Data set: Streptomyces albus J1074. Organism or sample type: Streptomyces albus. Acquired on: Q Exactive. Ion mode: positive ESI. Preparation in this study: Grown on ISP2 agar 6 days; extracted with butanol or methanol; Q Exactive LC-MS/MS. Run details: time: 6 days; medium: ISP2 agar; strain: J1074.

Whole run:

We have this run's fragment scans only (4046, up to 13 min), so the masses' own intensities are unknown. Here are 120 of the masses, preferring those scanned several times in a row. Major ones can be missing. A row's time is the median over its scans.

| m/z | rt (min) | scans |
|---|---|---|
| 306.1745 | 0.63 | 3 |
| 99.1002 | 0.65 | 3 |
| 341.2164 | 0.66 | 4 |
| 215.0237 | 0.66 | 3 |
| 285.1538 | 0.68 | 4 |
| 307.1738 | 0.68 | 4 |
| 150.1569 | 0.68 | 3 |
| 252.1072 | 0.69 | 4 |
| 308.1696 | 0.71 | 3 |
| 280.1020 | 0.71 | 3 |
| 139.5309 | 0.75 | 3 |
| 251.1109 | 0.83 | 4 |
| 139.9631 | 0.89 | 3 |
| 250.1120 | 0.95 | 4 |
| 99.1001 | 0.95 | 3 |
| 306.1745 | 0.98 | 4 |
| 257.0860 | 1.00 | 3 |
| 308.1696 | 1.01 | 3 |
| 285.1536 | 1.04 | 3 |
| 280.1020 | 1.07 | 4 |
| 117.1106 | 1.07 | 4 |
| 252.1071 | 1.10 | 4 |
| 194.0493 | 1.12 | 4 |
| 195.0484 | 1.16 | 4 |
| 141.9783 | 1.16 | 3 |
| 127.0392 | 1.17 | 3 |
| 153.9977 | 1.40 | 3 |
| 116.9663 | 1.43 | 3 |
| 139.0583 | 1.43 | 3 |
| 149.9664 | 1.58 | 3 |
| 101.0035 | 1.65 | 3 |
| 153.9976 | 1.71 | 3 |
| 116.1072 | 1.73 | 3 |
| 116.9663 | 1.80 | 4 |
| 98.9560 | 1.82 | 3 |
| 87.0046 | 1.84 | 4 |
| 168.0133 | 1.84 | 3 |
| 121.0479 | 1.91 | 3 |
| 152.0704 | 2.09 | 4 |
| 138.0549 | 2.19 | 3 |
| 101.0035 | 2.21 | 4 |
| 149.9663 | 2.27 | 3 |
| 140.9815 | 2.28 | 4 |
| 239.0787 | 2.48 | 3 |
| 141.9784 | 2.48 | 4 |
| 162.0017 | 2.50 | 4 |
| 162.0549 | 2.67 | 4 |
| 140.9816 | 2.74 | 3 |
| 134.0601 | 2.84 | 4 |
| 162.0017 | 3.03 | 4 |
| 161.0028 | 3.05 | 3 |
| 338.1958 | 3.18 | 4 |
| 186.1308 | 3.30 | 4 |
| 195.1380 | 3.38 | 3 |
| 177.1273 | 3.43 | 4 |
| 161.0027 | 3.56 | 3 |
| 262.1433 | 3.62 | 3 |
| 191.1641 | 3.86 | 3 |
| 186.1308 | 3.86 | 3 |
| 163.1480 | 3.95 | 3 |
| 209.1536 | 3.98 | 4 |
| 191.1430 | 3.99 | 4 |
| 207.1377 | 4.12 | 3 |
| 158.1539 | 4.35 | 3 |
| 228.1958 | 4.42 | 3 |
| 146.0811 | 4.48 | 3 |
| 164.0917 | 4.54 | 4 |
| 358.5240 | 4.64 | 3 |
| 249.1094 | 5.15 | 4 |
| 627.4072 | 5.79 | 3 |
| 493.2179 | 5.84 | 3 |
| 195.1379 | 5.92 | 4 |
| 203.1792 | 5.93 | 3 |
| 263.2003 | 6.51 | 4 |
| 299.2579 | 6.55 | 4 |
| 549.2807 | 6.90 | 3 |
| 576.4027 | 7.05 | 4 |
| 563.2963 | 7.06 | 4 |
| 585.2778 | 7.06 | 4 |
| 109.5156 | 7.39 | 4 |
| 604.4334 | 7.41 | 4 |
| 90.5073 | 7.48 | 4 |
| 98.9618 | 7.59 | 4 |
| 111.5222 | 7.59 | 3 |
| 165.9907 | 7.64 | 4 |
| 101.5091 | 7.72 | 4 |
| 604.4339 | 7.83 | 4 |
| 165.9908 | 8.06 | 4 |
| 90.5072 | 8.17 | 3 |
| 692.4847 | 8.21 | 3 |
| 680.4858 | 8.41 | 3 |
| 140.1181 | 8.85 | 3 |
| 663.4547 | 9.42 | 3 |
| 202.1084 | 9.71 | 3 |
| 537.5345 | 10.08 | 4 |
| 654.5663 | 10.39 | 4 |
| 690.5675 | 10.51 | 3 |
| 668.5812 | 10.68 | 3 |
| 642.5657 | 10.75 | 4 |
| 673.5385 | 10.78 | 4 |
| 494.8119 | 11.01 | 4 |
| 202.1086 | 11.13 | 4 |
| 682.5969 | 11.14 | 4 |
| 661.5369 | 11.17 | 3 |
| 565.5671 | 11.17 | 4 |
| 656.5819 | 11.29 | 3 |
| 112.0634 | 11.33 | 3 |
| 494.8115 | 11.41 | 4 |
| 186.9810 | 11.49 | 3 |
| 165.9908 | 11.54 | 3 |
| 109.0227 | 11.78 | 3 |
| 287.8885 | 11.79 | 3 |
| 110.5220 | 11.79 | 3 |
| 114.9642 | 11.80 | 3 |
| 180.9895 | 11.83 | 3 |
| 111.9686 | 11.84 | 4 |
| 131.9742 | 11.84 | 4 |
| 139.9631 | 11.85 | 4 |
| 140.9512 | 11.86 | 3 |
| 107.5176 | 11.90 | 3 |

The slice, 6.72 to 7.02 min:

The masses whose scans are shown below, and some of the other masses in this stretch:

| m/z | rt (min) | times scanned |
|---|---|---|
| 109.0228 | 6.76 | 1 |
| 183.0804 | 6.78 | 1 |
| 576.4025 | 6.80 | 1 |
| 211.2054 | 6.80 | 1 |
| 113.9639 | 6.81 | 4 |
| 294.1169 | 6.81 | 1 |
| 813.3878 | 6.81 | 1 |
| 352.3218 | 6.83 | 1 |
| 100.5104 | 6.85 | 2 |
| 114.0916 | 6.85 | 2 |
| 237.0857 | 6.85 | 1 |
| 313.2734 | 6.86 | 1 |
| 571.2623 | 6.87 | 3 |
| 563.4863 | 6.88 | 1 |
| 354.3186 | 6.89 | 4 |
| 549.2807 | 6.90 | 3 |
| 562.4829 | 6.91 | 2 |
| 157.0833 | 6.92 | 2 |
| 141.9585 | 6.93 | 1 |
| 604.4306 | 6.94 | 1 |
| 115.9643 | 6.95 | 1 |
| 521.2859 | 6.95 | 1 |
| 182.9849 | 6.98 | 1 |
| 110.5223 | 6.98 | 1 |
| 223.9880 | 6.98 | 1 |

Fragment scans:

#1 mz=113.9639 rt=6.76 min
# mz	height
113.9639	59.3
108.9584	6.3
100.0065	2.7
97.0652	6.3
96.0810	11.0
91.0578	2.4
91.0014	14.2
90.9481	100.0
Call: Formula: undetermined. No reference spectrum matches.

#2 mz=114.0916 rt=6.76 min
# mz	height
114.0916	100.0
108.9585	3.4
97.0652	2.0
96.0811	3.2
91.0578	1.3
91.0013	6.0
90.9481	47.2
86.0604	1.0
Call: The ion is C6H12NO+.

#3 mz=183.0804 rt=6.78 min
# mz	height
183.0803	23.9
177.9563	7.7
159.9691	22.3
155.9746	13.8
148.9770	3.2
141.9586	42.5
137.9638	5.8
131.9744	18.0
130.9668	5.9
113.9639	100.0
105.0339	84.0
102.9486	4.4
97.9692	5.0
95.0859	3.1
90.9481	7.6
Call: Ion formula probably C13H11O+. Much of the strong signal is not assigned to this ion.

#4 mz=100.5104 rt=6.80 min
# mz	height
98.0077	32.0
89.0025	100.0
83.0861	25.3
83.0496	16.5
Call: Formula: undetermined. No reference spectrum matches.

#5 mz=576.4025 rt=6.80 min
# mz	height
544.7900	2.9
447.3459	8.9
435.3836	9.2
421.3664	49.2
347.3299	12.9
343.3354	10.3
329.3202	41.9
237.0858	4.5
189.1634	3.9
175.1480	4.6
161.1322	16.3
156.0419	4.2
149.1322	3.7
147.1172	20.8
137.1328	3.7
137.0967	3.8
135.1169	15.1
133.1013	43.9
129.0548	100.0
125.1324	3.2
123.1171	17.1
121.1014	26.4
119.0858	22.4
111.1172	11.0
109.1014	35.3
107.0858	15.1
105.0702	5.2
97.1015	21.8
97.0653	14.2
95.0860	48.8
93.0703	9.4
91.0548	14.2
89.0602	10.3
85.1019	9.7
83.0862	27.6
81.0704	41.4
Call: Small ions: 161.1322 C12H17+, 147.1172 C11H15+, 135.1169 C10H15+, 133.1013 C10H13+, 129.0548 C6H9O3+, 123.1171 C9H15+, 121.1014 C9H13+, 119.0858 C9H11+, 111.1172 C8H15+, 109.1014 C8H13+, 107.0858 C8H11+, 105.0702 C8H9+, 97.1015 C7H13+, 97.0653 C6H9O+, 95.0860 C7H11+, 93.0703 C7H9+, 91.0548 C7H7+, 89.0602 C4H9O2+, 85.1019 C6H13+, 83.0862 C6H11+, 81.0704 C6H9+. Formula: undetermined. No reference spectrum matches.

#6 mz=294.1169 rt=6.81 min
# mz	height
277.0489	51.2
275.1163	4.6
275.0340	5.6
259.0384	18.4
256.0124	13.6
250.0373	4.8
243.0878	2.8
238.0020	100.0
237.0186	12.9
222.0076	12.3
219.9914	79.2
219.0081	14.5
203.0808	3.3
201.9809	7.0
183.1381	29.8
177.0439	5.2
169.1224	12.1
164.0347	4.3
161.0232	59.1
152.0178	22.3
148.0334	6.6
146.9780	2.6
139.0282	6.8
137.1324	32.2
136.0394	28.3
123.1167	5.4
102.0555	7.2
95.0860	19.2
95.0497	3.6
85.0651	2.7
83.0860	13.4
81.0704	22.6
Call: Small ions: 169.1224 C10H17O2+, 137.1324 C10H17+, 123.1167 C9H15+, 102.0555 C4H8NO2+, 95.0860 C7H11+, 83.0860 C6H11+, 81.0704 C6H9+. Formula: undetermined. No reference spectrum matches.

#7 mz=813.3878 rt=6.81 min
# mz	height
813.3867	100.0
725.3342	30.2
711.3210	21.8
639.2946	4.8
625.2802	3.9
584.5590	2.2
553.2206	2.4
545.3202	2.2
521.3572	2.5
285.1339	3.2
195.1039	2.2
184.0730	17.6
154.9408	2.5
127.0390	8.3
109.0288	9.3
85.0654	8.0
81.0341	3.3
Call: Small ions: 127.0390 C6H7O3+, 109.0288 C6H5O2+, 85.0654 C5H9O+, 81.0341 C5H5O+. Formula: undetermined. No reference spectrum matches.

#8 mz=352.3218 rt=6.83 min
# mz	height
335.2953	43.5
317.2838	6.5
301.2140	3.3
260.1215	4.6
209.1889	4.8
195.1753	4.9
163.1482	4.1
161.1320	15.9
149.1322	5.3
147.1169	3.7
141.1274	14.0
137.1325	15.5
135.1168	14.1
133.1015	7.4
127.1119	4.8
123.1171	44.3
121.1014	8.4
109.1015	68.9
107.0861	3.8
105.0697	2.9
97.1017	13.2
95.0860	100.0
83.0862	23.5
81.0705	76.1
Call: Tentatively the lipid FA 22:3 (C22H38O2, [M+NH4]+).
Annotated peaks: m/z 81.0705 C6H9+; m/z 83.0862 C6H11+; m/z 95.0860 C7H11+; m/z 97.1017 C7H13+; m/z 109.1015 C8H13+; m/z 121.1014 C9H13+; m/z 123.1171 C9H15+; m/z 127.1119 C8H15O+; m/z 133.1015 C10H13+; m/z 135.1168 C10H15+; m/z 137.1325 C10H17+; m/z 141.1274 C9H17O+; m/z 149.1322 C11H17+; m/z 161.1320 C12H17+; m/z 163.1482 C12H19+; m/z 195.1753 C13H23O+; m/z 317.2838 C22H37O+; m/z 335.2953 C22H39O2+

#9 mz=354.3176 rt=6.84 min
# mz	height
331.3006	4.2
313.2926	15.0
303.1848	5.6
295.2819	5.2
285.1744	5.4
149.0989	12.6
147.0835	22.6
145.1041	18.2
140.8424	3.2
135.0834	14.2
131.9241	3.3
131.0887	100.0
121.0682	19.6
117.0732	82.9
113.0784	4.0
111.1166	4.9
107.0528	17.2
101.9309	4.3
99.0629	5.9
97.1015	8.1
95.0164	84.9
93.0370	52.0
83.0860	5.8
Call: Ion formula probably C22H42NO2+. What was isolated is the M+2 isotope of that ion.

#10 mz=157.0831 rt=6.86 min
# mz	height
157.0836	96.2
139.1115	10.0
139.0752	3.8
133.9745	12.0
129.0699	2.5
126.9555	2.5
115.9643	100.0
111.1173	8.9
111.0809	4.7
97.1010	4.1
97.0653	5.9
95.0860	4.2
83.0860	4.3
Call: Formula: undetermined. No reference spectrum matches.

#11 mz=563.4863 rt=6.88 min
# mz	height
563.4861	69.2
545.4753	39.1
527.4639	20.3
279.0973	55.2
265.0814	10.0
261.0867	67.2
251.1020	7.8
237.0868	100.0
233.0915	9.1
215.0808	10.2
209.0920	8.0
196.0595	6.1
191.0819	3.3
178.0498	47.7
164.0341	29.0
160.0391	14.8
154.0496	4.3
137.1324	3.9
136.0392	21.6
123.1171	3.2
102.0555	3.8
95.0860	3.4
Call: The ion is C35H64NO4+. What was isolated is the M+1 isotope of that ion.

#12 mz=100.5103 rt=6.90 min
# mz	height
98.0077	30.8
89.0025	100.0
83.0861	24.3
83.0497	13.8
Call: Formula: undetermined. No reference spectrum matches.

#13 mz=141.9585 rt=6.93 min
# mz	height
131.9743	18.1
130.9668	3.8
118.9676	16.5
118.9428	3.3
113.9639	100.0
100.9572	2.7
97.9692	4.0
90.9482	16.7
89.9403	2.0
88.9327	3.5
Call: Reads as inorganic or metal-containing ion.

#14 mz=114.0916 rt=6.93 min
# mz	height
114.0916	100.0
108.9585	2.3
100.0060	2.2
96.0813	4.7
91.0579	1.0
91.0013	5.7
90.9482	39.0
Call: The ion is C6H12NO+.

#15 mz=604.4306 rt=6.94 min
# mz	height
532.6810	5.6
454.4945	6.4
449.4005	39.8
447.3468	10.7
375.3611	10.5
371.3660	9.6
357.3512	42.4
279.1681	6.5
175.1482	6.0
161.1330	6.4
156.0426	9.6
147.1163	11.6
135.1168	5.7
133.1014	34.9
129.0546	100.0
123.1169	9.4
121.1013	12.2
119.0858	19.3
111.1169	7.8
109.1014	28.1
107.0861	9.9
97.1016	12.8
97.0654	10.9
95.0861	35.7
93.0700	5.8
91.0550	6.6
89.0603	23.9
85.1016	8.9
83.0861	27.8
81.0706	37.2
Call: C32H63NO7P+; most likely C32H62NO7P as [M+H]+. No structure assigned.
Annotated peaks: m/z 81.0706 C6H9+; m/z 83.0861 C6H11+; m/z 85.1016 C6H13+; m/z 91.0550 C7H7+; m/z 93.0700 C7H9+; m/z 95.0861 C7H11+; m/z 97.0654 C6H9O+; m/z 97.1016 C7H13+; m/z 107.0861 C8H11+; m/z 109.1014 C8H13+; m/z 111.1169 C8H15+; m/z 119.0858 C9H11+; m/z 121.1013 C9H13+; m/z 123.1169 C9H15+; m/z 129.0546 C6H9O3+; m/z 133.1014 C10H13+; m/z 135.1168 C10H15+; m/z 147.1163 C11H15+; m/z 156.0426 C3H11NO4P+; m/z 161.1330 C12H17+; m/z 175.1482 C13H19+; m/z 357.3512 C26H45+; m/z 449.4005 C29H53O3+

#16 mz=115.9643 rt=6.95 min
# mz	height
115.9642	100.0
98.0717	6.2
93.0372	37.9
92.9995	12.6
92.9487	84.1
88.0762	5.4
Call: Formula: undetermined. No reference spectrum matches.

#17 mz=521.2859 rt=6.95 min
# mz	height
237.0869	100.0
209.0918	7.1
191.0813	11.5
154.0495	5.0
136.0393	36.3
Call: Tentatively CCCCCCC1C(=O)OC(C)C(NC(=O)c2cccc(N)c2O)C(=O)OC(C)C1OC(=O)CC(C)C or a related isomer (C27H40N2O8, [M+H]+).
Possible structures for C27H40N2O8 [M+H]+ (probability): 0.17 CCCCCCC1C(=O)OC(C)C(NC(=O)c2cccc(N)c2O)C(=O)OC(C)C1OC(=O)CC(C)C; 0.05 Deformylated antimycin A1a, CCCCCCC1C(=O)OC(C)C(NC(=O)c2cccc(N)c2O)C(=O)OC(C)C1OC(=O)C(C)CC; 0.78 other
Annotated peaks: m/z 136.0393 C7H6NO2+; m/z 154.0495 C7H8NO3+; m/z 191.0813 C10H11N2O2+; m/z 209.0918 C10H13N2O3+; m/z 237.0869 C11H13N2O4+

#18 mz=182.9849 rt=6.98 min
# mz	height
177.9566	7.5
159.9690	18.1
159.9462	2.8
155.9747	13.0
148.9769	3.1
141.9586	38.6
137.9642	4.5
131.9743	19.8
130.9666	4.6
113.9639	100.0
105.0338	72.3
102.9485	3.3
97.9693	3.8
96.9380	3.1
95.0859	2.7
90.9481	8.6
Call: Reads as inorganic or metal-containing ion.

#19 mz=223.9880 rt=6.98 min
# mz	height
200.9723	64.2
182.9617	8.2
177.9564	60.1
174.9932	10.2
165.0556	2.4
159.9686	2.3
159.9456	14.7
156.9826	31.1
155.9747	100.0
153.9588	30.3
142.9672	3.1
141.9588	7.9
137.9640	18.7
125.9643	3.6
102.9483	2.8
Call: Reads as inorganic or metal-containing ion.

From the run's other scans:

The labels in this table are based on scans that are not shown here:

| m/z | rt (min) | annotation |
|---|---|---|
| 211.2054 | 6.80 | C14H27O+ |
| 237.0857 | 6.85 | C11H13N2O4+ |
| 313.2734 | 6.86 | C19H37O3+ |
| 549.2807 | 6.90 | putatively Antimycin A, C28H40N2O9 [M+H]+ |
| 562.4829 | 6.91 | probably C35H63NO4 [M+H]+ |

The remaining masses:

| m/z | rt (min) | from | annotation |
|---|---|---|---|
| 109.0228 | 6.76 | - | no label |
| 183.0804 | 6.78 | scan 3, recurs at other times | tentatively C13H11O+ (the spectrum may be mixed) (perhaps background, or a peak's tail) |
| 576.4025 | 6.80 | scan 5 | no label |
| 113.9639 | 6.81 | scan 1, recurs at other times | no label (perhaps background, or a peak's tail) |
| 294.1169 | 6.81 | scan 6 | no label |
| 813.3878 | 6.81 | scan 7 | no label |
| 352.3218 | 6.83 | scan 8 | tentatively FA 22:3, C22H38O2 [M+NH4]+ |
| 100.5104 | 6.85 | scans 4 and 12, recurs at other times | no label (perhaps background, or a peak's tail) |
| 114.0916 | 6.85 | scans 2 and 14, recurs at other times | probably C6H12NO+ (perhaps background, or a peak's tail) |
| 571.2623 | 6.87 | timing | probably [M+Na]+ of the molecule that gives 549.2807 (putatively Antimycin A) |
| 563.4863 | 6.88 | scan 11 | perhaps an isotope peak of C35H64NO4+ |
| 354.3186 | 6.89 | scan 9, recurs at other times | perhaps an isotope peak of C22H42NO2+ (perhaps background, or a peak's tail) |
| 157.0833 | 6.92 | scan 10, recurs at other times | no label (perhaps background, or a peak's tail) |
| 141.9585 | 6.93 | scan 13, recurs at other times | probably an inorganic or metal-containing ion (perhaps background, or a peak's tail) |
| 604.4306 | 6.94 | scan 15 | probably C32H62NO7P [M+H]+ |
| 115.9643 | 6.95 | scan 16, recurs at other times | no label (perhaps background, or a peak's tail) |
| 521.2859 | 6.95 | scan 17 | tentatively CCCCCCC1C(=O)OC(C)C(NC(=O)c2cccc(N)c2O)C(=O)OC(C)C1OC(=O)CC(C)C or an isomer, C27H40N2O8 [M+H]+ |
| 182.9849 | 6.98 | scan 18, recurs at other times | probably an inorganic or metal-containing ion (perhaps background, or a peak's tail) |
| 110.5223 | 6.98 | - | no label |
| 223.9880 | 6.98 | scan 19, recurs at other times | probably an inorganic or metal-containing ion (perhaps background, or a peak's tail) |

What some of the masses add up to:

- At 6.90 min, 2 masses probably come from one molecule, putatively Antimycin A (C28H40N2O9): 549.2807 [M+H]+ and 571.2623 [M+Na]+.